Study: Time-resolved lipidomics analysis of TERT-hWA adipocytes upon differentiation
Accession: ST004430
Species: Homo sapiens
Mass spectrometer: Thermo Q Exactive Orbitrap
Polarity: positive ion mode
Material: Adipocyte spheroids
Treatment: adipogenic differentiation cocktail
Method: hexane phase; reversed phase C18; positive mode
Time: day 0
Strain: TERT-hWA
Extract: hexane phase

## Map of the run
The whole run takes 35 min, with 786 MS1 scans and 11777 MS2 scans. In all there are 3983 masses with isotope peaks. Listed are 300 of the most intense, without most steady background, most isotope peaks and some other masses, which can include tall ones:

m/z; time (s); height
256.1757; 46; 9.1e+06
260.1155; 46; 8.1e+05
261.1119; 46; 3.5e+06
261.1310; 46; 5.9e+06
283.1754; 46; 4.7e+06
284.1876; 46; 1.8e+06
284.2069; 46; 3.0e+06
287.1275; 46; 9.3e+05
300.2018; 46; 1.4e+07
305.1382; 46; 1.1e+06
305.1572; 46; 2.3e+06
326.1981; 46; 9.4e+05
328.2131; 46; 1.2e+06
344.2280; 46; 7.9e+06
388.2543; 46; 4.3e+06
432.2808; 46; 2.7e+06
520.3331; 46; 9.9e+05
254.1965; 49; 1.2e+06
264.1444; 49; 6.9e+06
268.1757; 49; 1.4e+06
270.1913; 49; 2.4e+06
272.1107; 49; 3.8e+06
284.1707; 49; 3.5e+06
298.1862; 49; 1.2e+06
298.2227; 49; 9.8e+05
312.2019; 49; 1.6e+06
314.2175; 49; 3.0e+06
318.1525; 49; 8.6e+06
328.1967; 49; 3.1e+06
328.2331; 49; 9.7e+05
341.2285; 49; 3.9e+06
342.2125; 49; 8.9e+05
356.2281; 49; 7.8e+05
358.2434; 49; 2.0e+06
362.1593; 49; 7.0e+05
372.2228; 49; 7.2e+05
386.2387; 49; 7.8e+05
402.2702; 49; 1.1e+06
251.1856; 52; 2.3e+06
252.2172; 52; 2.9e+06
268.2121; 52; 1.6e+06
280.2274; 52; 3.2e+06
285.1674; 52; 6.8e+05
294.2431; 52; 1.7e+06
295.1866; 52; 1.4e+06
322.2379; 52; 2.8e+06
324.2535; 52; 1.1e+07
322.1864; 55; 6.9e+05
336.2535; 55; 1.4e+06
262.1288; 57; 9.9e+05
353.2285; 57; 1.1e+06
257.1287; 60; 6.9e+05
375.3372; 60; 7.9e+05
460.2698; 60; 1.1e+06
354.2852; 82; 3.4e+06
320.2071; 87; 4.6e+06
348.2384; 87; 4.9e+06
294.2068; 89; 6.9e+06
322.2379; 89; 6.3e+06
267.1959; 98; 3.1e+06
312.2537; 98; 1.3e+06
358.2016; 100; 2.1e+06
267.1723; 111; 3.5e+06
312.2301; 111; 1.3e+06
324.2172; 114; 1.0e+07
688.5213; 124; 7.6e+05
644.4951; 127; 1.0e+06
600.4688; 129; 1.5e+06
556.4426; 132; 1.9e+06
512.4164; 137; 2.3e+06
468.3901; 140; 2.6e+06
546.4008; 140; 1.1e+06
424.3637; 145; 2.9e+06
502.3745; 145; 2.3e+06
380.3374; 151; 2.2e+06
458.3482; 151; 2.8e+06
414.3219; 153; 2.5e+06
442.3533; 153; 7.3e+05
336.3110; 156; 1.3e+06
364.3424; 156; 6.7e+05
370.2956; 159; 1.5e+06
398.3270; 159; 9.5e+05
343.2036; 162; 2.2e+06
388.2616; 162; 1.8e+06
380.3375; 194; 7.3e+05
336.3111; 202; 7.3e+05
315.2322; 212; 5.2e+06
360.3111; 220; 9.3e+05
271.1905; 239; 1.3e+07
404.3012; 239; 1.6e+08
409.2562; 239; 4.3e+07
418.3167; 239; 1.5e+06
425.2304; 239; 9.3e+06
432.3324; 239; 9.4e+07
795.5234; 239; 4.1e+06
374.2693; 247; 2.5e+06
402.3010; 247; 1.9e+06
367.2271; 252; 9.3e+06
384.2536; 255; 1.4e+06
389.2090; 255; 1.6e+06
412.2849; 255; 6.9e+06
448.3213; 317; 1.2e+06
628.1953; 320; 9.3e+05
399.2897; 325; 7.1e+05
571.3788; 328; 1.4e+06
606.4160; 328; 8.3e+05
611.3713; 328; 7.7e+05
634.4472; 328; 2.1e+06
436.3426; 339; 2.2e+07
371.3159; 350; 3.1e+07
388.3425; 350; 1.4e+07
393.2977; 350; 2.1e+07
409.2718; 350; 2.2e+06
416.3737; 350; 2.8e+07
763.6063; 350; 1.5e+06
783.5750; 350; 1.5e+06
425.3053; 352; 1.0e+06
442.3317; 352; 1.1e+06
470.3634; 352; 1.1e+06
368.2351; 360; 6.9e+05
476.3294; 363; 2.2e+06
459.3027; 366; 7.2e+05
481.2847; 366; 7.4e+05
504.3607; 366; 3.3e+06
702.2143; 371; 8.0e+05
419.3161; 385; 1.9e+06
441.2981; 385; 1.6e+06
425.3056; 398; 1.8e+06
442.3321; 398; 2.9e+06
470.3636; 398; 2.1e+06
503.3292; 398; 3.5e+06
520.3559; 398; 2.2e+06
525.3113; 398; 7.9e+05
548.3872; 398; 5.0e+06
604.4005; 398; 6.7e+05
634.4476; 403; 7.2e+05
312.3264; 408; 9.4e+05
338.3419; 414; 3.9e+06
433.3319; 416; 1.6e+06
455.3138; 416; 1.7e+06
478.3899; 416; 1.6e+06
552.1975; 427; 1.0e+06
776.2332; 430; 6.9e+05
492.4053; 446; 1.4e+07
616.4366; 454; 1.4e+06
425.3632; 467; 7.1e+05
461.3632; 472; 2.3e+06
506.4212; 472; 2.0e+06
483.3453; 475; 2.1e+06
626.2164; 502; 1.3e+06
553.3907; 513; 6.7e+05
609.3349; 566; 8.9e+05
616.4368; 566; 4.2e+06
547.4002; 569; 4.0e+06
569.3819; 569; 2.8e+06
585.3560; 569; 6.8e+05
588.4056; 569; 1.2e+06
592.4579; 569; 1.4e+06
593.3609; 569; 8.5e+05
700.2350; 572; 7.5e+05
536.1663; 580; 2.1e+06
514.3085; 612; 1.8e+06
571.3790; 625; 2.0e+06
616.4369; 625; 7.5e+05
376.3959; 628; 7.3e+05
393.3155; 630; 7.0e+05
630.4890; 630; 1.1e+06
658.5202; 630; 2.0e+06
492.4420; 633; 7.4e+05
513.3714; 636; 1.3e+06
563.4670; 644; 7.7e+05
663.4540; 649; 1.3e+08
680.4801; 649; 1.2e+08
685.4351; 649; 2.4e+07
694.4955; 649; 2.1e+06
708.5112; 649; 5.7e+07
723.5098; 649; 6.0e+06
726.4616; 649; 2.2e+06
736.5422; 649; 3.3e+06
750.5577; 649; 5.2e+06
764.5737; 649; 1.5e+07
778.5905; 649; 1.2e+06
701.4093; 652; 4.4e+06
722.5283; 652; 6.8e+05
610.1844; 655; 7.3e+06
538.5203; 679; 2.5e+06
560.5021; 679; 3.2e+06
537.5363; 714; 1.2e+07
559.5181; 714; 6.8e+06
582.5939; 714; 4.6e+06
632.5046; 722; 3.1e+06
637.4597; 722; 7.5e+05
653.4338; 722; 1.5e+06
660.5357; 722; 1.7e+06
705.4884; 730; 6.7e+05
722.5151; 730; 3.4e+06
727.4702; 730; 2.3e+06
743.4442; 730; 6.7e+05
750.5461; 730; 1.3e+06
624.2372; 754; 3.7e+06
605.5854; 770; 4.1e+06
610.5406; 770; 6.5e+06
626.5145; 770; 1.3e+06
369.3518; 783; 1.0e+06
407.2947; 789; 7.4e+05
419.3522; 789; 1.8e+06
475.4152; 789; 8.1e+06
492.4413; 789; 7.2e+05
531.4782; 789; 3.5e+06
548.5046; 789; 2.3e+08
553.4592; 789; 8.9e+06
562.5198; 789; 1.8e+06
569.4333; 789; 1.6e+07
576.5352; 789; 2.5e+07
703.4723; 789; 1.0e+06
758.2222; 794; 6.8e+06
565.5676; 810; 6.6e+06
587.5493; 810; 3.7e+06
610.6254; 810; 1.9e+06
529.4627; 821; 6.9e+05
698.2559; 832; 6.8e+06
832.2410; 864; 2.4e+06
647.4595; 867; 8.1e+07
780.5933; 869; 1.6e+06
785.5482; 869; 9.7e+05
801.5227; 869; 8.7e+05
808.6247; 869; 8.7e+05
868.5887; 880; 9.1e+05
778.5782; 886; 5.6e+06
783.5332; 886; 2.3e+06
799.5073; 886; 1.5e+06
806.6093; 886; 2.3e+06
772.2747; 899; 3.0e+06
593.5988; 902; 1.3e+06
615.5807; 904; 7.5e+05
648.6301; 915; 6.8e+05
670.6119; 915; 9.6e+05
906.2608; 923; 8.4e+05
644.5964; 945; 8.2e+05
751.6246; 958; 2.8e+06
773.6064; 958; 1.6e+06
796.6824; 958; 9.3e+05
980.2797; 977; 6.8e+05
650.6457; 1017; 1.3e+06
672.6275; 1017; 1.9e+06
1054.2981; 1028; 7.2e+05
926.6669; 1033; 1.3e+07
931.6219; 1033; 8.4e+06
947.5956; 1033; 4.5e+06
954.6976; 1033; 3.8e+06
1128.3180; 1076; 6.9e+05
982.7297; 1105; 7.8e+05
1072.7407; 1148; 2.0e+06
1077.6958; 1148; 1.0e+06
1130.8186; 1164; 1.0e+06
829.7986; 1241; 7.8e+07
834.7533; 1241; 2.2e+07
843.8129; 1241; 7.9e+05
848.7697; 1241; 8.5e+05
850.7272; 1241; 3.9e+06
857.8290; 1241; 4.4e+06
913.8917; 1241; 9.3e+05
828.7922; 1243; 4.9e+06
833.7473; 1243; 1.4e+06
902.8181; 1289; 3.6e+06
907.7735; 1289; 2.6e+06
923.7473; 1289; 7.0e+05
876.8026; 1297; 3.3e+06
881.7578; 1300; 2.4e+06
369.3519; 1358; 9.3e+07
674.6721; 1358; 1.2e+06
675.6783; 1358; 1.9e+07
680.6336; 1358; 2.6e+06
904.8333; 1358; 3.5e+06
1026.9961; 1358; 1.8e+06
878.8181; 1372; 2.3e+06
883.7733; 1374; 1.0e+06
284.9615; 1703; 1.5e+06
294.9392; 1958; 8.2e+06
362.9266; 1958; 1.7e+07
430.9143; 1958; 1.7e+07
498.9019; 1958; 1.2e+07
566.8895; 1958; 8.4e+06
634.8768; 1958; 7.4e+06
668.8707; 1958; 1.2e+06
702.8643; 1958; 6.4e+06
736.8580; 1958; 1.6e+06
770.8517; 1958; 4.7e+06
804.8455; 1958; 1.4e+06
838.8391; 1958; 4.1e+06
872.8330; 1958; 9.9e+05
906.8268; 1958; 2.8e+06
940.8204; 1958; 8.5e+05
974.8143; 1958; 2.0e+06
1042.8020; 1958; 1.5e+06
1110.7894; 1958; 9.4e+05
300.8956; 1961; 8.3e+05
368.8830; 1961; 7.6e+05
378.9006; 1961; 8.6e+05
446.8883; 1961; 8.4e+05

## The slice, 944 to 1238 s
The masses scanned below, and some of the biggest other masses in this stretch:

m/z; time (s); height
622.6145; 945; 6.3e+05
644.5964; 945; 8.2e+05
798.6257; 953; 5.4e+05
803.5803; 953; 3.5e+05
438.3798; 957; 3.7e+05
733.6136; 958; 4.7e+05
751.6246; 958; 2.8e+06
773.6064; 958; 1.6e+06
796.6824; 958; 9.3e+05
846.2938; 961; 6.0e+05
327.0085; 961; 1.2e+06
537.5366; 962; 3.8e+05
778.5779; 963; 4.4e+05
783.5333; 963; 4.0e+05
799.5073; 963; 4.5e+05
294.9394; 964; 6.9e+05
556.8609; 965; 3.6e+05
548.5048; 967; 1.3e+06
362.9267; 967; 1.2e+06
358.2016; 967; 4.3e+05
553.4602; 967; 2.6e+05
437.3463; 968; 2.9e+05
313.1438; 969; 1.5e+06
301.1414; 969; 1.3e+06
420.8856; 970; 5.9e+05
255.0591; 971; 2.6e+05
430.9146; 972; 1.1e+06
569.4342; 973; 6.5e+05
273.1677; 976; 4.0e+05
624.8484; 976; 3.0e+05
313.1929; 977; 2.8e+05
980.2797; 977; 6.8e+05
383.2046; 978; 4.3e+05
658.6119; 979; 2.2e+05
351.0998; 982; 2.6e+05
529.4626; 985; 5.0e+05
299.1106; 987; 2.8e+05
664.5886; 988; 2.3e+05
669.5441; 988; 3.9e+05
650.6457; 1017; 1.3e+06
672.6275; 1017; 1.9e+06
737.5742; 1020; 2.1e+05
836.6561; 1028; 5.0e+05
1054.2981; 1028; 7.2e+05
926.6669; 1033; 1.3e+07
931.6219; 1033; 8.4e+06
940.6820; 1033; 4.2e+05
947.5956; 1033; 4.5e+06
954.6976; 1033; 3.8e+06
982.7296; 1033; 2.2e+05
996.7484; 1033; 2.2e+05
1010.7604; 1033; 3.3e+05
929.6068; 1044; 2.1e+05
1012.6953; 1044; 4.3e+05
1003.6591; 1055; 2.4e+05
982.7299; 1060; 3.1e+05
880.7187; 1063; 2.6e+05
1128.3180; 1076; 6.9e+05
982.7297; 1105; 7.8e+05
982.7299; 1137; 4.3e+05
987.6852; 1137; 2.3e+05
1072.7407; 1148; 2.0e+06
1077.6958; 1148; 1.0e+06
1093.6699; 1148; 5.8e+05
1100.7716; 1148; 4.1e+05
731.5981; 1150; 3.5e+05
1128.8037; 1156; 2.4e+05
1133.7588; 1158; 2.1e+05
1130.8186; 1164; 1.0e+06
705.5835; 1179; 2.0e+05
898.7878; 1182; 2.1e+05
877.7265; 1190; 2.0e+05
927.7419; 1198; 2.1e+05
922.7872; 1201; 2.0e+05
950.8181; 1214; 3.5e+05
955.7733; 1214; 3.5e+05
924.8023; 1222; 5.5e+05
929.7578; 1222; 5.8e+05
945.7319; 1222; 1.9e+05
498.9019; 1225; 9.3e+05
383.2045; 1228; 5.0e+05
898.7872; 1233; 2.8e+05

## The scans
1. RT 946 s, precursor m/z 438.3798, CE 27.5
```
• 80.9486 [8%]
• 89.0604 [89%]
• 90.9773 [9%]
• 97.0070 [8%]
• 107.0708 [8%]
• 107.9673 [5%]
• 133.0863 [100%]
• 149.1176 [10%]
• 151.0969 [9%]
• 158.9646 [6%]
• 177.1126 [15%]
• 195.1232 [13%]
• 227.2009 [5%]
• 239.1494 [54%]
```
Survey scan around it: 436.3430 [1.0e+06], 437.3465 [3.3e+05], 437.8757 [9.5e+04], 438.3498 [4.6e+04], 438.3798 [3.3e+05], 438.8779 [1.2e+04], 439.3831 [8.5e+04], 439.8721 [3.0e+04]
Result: C23H52NO6+; most likely C23H48O6 as [M+NH4]+. No structure assigned.
Peak assignments: 107.0708 C4H11O3+; 149.1176 C7H17O3+; 151.0969 C6H15O4+; 195.1232 C8H19O5+; 227.2009 C14H27O2+; 239.1494 C10H23O6+
Candidates for C23H48O6 [M+NH4]+, with the chance of each: 13% 2-[2-[2-[2-(2-tridecoxyethoxy)ethoxy]ethoxy]ethoxy]ethanol, CCCCCCCCCCCCCOCCOCCOCCOCCOCCO; 8% CCCCCCCCCCCC(C)OCCOCCOCCOCCOCCO (in silico); 3% CCCCCCCC(CCCCC)OCCOCCOCCOCCOCCO; 76% other

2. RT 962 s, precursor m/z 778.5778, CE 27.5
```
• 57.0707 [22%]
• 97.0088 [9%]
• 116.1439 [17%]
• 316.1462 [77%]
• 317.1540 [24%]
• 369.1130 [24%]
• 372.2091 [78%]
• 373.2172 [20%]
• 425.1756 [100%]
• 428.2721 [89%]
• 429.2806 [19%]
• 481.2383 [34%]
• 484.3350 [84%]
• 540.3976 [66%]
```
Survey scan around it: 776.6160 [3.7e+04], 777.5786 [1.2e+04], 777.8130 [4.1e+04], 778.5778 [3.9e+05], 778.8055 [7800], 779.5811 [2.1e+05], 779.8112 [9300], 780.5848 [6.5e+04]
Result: Low-mass fragments fit 116.1439 C7H18N+. No formula scored well. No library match.

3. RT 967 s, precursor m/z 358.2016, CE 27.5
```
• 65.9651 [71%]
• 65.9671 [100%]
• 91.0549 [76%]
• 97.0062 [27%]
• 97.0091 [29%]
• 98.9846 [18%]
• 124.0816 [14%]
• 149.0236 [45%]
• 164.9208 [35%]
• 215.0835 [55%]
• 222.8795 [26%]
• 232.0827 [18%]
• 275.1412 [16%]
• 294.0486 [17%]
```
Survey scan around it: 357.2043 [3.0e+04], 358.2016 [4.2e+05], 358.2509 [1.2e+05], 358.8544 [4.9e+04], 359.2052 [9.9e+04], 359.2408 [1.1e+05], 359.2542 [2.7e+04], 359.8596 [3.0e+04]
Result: Ion formula probably C21H28NO4+. This scan alone may not settle the call. Some main peaks are unassigned, so the spectrum may be mixed.

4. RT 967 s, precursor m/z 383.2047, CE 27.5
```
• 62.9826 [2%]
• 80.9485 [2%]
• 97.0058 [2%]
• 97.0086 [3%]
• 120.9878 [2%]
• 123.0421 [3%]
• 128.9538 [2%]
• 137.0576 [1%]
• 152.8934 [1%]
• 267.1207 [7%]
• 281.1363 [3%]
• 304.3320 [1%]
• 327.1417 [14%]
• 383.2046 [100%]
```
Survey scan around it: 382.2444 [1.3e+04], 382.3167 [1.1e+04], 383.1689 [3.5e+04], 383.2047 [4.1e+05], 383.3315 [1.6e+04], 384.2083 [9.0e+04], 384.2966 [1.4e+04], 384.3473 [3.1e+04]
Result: Tentatively Tributyl citrate, CCCCOC(=O)CC(O)(CC(=O)OCCCC)C(=O)OCCCC (C18H32O7, [M+Na]+). Likely class: Carboxylic acids and derivatives.
Peak assignments: 123.0421 C5H8NaO2+; 137.0576 C6H10NaO2+; 267.1207 C12H20NaO5+; 281.1363 C13H22NaO5+; 327.1417 C14H24NaO7+; 383.2046 C18H32NaO7+ (precursor)
Candidates for C18H32O7 [M+Na]+, with the chance of each: 62% Tributyl citrate, CCCCOC(=O)CC(O)(CC(=O)OCCCC)C(=O)OCCCC; 7% tris(2-methylpropyl) 2-hydroxypropane-1,2,3-tricarboxylate, CC(C)COC(=O)CC(O)(CC(=O)OCC(C)C)C(=O)OCC(C)C; 31% other

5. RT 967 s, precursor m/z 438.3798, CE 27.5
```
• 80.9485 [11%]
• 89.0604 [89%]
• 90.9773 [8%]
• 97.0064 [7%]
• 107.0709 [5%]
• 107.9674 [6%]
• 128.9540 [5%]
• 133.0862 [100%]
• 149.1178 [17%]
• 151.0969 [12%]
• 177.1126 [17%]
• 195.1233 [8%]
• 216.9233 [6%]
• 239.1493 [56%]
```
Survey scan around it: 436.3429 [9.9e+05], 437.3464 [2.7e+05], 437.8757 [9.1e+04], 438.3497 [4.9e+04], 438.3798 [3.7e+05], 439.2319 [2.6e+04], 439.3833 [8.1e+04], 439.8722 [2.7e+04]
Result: C23H52NO6+; most likely C23H48O6 as [M+NH4]+. No structure assigned.
Peak assignments: 107.0709 C4H11O3+; 149.1178 C7H17O3+; 151.0969 C6H15O4+; 195.1233 C8H19O5+; 239.1493 C10H23O6+
Candidates for C23H48O6 [M+NH4]+, with the chance of each: 13% 2-[2-[2-[2-(2-tridecoxyethoxy)ethoxy]ethoxy]ethoxy]ethanol, CCCCCCCCCCCCCOCCOCCOCCOCCOCCO; 8% CCCCCCCCCCCC(C)OCCOCCOCCOCCOCCO (in silico); 3% CCCCCCCC(CCCCC)OCCOCCOCCOCCOCCO; 76% other

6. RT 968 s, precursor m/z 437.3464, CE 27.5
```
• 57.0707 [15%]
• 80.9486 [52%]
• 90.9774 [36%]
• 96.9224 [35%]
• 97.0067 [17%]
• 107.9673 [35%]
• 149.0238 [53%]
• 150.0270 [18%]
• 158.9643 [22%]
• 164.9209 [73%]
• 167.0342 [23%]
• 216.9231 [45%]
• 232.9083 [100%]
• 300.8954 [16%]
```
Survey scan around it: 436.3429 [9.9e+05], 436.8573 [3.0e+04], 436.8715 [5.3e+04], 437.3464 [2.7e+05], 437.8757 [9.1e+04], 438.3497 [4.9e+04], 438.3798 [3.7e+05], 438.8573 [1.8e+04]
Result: Composition C26H46NO4+; not identified further. The selected precursor is its M+1 isotope peak.

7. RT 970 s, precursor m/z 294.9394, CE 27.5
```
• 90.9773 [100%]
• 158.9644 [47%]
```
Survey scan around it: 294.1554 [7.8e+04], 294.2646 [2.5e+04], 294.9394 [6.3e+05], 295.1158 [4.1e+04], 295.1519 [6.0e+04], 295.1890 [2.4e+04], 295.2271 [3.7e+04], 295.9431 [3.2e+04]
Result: Likely salt cluster ion.

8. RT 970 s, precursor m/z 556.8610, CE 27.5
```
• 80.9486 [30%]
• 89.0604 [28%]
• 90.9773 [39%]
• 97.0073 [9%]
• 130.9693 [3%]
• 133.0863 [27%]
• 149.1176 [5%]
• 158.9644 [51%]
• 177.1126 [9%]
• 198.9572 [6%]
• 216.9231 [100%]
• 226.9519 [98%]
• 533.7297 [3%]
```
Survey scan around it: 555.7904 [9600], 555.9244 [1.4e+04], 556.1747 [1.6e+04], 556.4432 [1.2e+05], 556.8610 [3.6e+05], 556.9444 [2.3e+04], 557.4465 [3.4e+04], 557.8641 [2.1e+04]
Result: Likely inorganic or metal-containing ion.

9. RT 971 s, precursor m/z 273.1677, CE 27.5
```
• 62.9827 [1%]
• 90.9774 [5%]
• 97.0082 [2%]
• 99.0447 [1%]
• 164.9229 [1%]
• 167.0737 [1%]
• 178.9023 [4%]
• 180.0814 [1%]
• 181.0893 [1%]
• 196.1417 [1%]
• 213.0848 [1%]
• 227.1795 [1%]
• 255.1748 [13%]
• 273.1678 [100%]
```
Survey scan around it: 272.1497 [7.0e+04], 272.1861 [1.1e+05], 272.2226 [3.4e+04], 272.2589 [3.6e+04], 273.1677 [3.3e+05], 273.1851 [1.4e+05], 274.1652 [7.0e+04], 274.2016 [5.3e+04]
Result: Composition C12H26NaO5+; not identified further. This ion alone may not settle the call.

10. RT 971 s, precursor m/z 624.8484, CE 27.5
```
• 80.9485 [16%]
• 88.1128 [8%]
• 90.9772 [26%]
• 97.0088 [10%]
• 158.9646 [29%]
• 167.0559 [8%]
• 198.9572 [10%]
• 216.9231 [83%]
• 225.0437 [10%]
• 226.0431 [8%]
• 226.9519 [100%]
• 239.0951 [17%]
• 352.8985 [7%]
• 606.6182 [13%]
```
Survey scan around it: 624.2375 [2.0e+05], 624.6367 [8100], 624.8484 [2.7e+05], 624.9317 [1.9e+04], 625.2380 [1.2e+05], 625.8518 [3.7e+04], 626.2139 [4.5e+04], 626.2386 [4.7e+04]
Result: Likely inorganic or metal-containing ion.

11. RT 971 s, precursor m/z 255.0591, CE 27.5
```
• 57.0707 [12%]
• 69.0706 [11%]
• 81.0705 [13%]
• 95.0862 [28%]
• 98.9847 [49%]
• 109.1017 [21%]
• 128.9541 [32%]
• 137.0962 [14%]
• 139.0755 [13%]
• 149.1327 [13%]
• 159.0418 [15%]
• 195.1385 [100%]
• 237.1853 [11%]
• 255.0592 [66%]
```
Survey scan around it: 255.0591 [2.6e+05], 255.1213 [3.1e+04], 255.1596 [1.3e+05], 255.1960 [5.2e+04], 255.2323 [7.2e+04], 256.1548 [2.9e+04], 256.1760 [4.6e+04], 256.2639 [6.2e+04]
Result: No formula scored well. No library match. The spectrum may be mixed.

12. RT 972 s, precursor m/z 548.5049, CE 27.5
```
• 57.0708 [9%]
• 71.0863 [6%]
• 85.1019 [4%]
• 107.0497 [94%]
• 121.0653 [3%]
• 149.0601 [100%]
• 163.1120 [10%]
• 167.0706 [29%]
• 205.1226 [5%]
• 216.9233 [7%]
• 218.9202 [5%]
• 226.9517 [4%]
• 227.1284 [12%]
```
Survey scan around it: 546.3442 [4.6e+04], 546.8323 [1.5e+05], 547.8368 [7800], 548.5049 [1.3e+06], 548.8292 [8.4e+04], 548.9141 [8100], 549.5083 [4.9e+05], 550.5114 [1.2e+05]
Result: [M+NH4]+ of C35H62O3; probably Irganox 1076, CCCCCCCCCCCCCCCCCCOC(=O)CCc1cc(C(C)(C)C)c(O)c(C(C)(C)C)c1 or a near isomer.
Peak assignments: 57.0708 C4H9+; 71.0863 C5H11+; 107.0497 C7H7O+; 149.0601 C9H9O2+; 163.1120 C11H15O+; 167.0706 C9H11O3+; 205.1226 C13H17O2+

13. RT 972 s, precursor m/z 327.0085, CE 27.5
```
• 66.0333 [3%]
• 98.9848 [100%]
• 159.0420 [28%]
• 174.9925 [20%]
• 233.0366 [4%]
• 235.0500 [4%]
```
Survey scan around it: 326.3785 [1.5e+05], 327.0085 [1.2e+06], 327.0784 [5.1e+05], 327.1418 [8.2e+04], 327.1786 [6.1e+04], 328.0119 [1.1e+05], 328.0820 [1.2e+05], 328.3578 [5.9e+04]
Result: Ion formula probably C9H19Cl3O4P+.

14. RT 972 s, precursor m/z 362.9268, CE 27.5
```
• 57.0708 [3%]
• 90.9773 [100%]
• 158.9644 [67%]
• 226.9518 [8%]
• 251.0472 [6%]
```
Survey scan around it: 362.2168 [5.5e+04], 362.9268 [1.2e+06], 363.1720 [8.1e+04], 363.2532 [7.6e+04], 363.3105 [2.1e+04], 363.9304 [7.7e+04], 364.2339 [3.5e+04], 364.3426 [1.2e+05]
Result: Likely salt cluster ion.

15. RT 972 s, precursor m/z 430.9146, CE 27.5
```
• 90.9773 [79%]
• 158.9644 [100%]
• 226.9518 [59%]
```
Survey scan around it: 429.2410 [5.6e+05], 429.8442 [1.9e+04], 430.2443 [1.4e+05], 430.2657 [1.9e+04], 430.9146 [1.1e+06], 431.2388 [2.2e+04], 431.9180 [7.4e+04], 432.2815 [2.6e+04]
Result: Likely salt cluster ion.

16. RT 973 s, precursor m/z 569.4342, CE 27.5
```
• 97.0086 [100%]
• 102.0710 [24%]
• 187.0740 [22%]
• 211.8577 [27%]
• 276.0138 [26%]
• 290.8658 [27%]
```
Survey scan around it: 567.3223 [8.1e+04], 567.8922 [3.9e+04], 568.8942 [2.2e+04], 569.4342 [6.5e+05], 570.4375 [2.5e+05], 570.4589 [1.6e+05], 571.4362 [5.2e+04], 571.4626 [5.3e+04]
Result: Composition C35H62KO3+; not identified further. This ion alone may not settle the call. Some main peaks are unassigned, so the spectrum may be mixed.

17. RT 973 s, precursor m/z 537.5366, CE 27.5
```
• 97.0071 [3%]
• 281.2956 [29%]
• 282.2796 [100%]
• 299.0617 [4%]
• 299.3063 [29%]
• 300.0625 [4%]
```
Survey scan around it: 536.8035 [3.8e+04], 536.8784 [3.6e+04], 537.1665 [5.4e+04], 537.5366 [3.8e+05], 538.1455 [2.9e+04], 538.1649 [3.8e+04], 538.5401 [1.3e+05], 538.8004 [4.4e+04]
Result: [M+H]+ of C34H68N2O2; probably N-[2-(hexadecanoylamino)ethyl]hexadecanamide, CCCCCCCCCCCCCCCC(=O)NCCNC(=O)CCCCCCCCCCCCCCC or a near isomer.
Peak assignments: 281.2956 C18H37N2+; 282.2796 C18H36NO+; 299.3063 C18H39N2O+

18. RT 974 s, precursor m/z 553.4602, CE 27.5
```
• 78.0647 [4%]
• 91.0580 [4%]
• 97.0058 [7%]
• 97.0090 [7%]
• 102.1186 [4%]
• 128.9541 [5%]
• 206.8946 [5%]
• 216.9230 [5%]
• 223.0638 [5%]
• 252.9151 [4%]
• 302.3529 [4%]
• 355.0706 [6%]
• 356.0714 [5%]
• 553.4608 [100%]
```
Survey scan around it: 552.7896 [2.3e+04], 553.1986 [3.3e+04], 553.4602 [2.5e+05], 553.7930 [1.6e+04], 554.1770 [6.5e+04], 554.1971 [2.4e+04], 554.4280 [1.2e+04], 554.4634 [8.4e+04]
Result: Composition C35H62NaO3+; not identified further. This ion alone may not settle the call.

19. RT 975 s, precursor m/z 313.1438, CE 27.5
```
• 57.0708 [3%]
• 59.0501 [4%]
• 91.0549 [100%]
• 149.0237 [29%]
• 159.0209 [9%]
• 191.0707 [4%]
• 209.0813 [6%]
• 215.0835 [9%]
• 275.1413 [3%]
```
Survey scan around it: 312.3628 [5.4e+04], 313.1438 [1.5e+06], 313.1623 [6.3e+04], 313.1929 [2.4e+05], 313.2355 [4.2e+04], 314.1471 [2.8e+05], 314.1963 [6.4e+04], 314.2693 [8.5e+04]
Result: [M+H]+ of C19H20O4; probably Benzyl butyl phthalate, CCCCOC(=O)c1ccccc1C(=O)OCc1ccccc1 or a near isomer.
Peak assignments: 59.0501 C3H7O+; 91.0549 C7H7+; 149.0237 C8H5O3+; 191.0707 C11H11O3+; 209.0813 C11H13O4+

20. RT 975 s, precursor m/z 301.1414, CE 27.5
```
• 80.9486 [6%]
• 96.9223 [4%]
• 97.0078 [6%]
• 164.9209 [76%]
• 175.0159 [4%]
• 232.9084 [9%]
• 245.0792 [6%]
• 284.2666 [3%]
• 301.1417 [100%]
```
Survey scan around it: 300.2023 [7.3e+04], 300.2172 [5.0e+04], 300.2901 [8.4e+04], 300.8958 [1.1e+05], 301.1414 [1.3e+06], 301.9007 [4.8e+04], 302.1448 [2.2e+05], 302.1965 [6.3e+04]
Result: Composition C16H22NaO4+; not identified further. This ion alone may not settle the call.

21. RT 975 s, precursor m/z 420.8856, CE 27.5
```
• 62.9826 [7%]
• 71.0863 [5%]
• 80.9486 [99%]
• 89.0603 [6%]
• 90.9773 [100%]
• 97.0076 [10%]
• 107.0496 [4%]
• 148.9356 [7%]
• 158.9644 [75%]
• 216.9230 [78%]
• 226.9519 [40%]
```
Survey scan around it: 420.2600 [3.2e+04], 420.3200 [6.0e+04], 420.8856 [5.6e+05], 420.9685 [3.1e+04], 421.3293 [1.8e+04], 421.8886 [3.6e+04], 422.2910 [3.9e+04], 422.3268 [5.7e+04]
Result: Likely inorganic or metal-containing ion.

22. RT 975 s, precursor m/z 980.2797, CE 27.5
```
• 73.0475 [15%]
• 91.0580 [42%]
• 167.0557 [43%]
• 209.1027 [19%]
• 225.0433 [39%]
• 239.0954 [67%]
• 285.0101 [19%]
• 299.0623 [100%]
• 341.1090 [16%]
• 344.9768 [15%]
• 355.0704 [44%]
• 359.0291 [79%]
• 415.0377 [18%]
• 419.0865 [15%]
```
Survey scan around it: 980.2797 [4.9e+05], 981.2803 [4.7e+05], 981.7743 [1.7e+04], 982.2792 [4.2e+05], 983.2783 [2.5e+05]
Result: Likely siloxane background ion.

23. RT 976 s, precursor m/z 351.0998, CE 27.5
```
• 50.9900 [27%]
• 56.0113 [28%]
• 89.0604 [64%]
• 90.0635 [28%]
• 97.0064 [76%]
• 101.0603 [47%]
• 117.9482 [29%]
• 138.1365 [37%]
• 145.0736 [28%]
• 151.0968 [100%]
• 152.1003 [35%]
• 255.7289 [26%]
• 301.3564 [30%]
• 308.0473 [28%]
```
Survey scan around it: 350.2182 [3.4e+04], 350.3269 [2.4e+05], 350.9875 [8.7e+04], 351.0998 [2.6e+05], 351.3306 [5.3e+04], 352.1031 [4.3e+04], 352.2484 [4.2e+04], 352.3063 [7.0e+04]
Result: Composition C19H20KO4+; not identified further. This ion alone may not settle the call.

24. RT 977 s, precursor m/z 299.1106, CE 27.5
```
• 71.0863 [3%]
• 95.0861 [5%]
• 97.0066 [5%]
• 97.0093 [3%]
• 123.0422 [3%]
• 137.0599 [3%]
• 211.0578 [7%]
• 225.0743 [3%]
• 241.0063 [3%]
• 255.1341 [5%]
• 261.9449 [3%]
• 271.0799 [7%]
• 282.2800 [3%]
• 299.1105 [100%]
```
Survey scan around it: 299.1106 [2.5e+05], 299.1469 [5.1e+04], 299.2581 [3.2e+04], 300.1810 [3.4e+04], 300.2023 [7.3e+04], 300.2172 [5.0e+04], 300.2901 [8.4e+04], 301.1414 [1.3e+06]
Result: Tentatively Triethyl citrate, CCOC(=O)CC(O)(CC(=O)OCC)C(=O)OCC or a related isomer (C12H20O7, [M+Na]+).

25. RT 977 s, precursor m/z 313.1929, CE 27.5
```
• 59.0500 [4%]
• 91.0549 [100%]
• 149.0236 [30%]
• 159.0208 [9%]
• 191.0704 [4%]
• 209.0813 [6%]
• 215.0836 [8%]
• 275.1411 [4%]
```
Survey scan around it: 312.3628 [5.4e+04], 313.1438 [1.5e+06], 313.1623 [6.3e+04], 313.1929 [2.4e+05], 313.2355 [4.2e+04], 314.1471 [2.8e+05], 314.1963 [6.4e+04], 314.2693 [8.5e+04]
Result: Low-mass fragments fit 91.0549 C7H7+. Commonly read as 91.0549 (benzyl or tropylium), though other structures fit. Formula candidates: C17H30O3P+, score 0.23. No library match. The spectrum may be mixed.

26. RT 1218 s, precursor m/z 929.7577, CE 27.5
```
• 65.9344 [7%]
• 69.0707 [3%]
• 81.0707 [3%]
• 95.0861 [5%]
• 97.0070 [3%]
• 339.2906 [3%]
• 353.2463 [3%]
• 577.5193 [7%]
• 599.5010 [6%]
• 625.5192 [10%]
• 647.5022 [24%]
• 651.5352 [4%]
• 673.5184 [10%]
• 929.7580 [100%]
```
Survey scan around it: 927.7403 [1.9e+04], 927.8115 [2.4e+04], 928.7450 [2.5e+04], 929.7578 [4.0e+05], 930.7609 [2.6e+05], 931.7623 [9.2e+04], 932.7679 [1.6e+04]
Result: Ion formula probably C59H102NaO6+.
Peak assignments: 69.0707 C5H9+; 81.0707 C6H9+; 95.0861 C7H11+; 339.2906 C21H39O3+; 353.2463 C22H34NaO2+; 599.5010 C37H68NaO4+; 647.5022 C41H68NaO4+; 673.5184 C43H70NaO4+; 929.7580 C59H102NaO6+ (precursor)

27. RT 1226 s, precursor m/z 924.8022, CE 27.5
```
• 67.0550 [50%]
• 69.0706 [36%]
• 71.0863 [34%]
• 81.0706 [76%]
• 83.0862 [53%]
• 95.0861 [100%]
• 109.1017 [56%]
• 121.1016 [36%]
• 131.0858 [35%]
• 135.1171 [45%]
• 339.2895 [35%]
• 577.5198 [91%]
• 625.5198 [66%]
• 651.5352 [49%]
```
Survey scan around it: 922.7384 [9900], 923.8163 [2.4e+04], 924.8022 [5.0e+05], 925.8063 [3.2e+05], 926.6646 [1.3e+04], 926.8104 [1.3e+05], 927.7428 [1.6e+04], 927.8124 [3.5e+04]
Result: Elutes with scan 26, and together they fit one molecule, C59H102O6, as [M+Na]+ there and [M+NH4]+ here. Lipid: TG 56:6 (C59H102O6, [M+NH4]+).
Peak assignments: 67.0550 C5H7+; 69.0706 C5H9+; 71.0863 C5H11+; 81.0706 C6H9+; 83.0862 C6H11+; 95.0861 C7H11+; 109.1017 C8H13+; 121.1016 C9H13+; 131.0858 C10H11+; 135.1171 C10H15+; 339.2895 C21H39O3+; 577.5198 C37H69O4+; 625.5198 C41H69O4+; 651.5352 C43H71O4+

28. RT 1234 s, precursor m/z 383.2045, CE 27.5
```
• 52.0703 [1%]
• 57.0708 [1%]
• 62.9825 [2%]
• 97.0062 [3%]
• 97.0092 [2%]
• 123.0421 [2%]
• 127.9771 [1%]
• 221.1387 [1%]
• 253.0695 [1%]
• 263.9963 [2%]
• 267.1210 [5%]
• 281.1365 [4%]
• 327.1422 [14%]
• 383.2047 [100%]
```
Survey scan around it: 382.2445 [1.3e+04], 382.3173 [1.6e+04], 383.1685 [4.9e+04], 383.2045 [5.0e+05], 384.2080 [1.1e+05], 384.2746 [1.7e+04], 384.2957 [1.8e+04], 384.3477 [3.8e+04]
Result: Tentatively Tributyl citrate, CCCCOC(=O)CC(O)(CC(=O)OCCCC)C(=O)OCCCC (C18H32O7, [M+Na]+).
Peak assignments: 57.0708 C4H9+; 123.0421 C5H8NaO2+; 221.1387 C10H21O5+; 253.0695 C10H14NaO6+; 267.1210 C12H20NaO5+; 281.1365 C13H22NaO5+; 327.1422 C14H24NaO7+; 383.2047 C18H32NaO7+ (precursor)
Candidates for C18H32O7 [M+Na]+, with the chance of each: 61% Tributyl citrate, CCCCOC(=O)CC(O)(CC(=O)OCCCC)C(=O)OCCCC; 7% tris(2-methylpropyl) 2-hydroxypropane-1,2,3-tricarboxylate, CC(C)COC(=O)CC(O)(CC(=O)OCC(C)C)C(=O)OCC(C)C; 32% other

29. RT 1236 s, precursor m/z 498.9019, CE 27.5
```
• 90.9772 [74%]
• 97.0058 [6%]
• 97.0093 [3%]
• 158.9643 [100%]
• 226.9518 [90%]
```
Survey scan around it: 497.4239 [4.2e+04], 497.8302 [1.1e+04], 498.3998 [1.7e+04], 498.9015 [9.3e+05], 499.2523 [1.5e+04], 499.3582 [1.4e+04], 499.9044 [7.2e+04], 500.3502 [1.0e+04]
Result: Likely salt cluster ion.

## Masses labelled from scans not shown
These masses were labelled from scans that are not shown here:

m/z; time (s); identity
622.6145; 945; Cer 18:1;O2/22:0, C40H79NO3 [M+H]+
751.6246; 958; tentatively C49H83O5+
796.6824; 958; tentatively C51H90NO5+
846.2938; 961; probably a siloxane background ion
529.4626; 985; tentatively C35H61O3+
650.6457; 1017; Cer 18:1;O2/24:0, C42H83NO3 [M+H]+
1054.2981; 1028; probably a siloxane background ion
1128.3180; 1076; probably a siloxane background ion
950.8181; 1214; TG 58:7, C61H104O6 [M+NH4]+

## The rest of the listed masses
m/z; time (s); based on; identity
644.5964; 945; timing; probably [M+Na]+ of the molecule that gives 622.6145 (Cer 18:1;O2/22:0)
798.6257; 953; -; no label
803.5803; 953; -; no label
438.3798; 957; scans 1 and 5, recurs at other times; probably C23H48O6 [M+NH4]+ (perhaps background, or a peak's tail)
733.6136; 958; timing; probably [M+H-H2O]+ of the molecule that gives 751.6246 (tentatively C49H82O5)
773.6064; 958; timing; probably [M+Na]+ of the molecule that gives 751.6246 (tentatively C49H82O5)
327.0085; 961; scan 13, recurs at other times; tentatively C9H19Cl3O4P+ (perhaps background, or a peak's tail)
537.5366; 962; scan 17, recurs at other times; likely N-[2-(hexadecanoylamino)ethyl]hexadecanamide or an isomer, C34H68N2O2 [M+H]+, usually a lab contaminant (perhaps background, or a peak's tail)
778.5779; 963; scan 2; no label
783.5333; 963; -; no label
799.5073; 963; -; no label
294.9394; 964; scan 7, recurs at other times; probably a salt cluster ion (perhaps background, or a peak's tail)
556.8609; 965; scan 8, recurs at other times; probably an inorganic or metal-containing ion (perhaps background, or a peak's tail)
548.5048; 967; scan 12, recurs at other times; likely Irganox 1076 or an isomer, C35H62O3 [M+NH4]+, usually a lab contaminant (perhaps background, or a peak's tail)
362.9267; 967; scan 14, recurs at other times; probably a salt cluster ion (perhaps background, or a peak's tail)
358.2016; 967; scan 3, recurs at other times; tentatively C21H28NO4+ (the spectrum may be mixed) (perhaps background, or a peak's tail)
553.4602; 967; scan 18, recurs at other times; probably C35H62NaO3+ (perhaps background, or a peak's tail)
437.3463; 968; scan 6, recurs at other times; perhaps an isotope peak of C26H46NO4+ (perhaps background, or a peak's tail)
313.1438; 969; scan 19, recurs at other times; likely Benzyl butyl phthalate or an isomer, C19H20O4 [M+H]+, usually a lab contaminant (perhaps background, or a peak's tail)
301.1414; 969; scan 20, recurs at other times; probably C16H22NaO4+ (perhaps background, or a peak's tail)
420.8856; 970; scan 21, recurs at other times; probably an inorganic or metal-containing ion (perhaps background, or a peak's tail)
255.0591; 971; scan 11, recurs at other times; no label (perhaps background, or a peak's tail)
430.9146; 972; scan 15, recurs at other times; probably a salt cluster ion (perhaps background, or a peak's tail)
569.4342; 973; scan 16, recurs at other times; probably C35H62KO3+ (the spectrum may be mixed) (perhaps background, or a peak's tail)
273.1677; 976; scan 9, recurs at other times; probably C12H26NaO5+ (perhaps background, or a peak's tail)
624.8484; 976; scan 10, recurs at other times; probably an inorganic or metal-containing ion (perhaps background, or a peak's tail)
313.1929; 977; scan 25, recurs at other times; no label (perhaps background, or a peak's tail)
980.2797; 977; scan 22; probably a siloxane background ion
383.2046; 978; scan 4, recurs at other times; tentatively Tributyl citrate, C18H32O7 [M+Na]+, usually a lab contaminant (perhaps background, or a peak's tail)
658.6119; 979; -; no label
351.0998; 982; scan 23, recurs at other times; probably C19H20KO4+ (perhaps background, or a peak's tail)
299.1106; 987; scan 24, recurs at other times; tentatively Triethyl citrate or an isomer, C12H20O7 [M+Na]+, usually a lab contaminant (perhaps background, or a peak's tail)
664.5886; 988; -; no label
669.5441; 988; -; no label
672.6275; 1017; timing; probably [M+Na]+ of the molecule that gives 650.6457 (Cer 18:1;O2/24:0)
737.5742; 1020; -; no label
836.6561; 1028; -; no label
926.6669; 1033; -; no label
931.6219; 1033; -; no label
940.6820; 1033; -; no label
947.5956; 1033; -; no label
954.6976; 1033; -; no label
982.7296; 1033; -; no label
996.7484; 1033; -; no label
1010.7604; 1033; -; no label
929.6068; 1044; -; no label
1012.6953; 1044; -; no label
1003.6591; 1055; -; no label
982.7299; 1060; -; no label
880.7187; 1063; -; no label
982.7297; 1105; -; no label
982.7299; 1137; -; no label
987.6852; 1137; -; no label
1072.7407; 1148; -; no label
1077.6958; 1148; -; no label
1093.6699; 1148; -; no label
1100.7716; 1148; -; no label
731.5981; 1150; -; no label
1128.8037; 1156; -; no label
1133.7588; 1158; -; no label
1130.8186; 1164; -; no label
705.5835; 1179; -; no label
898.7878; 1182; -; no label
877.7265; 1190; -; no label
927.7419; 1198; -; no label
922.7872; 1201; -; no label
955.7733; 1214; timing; probably [M+Na]+ of the molecule that gives 950.8181 (TG 58:7)
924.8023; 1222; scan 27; TG 56:6, C59H102O6 [M+NH4]+
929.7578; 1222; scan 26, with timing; probably [M+Na]+ of the molecule that gives 924.8023 (TG 56:6)
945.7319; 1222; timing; probably [M+K]+ of the molecule that gives 924.8023 (TG 56:6)
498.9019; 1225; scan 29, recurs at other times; probably a salt cluster ion (perhaps background, or a peak's tail)
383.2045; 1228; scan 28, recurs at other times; tentatively Tributyl citrate, C18H32O7 [M+Na]+, usually a lab contaminant (perhaps background, or a peak's tail)
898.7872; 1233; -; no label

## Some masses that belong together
- At 945 s, 2 masses probably come from one molecule, Cer 18:1;O2/22:0 (C40H79NO3): 622.6145 [M+H]+ and 644.5964 [M+Na]+.
- At 958 s, 3 masses probably come from one molecule, C49H82O5: 751.6246 [M+H]+, 773.6064 [M+Na]+ and 733.6136 [M+H-H2O]+.
- At 1017 s, 2 masses probably come from one molecule, Cer 18:1;O2/24:0 (C42H83NO3): 650.6457 [M+H]+ and 672.6275 [M+Na]+.
- At 1214 s, 2 masses probably come from one molecule, TG 58:7 (C61H104O6): 950.8181 [M+NH4]+ and 955.7733 [M+Na]+.
- At 1222 s, 3 masses probably come from one molecule, TG 56:6 (C59H102O6): 924.8023 [M+NH4]+, 929.7578 [M+Na]+ and 945.7319 [M+K]+.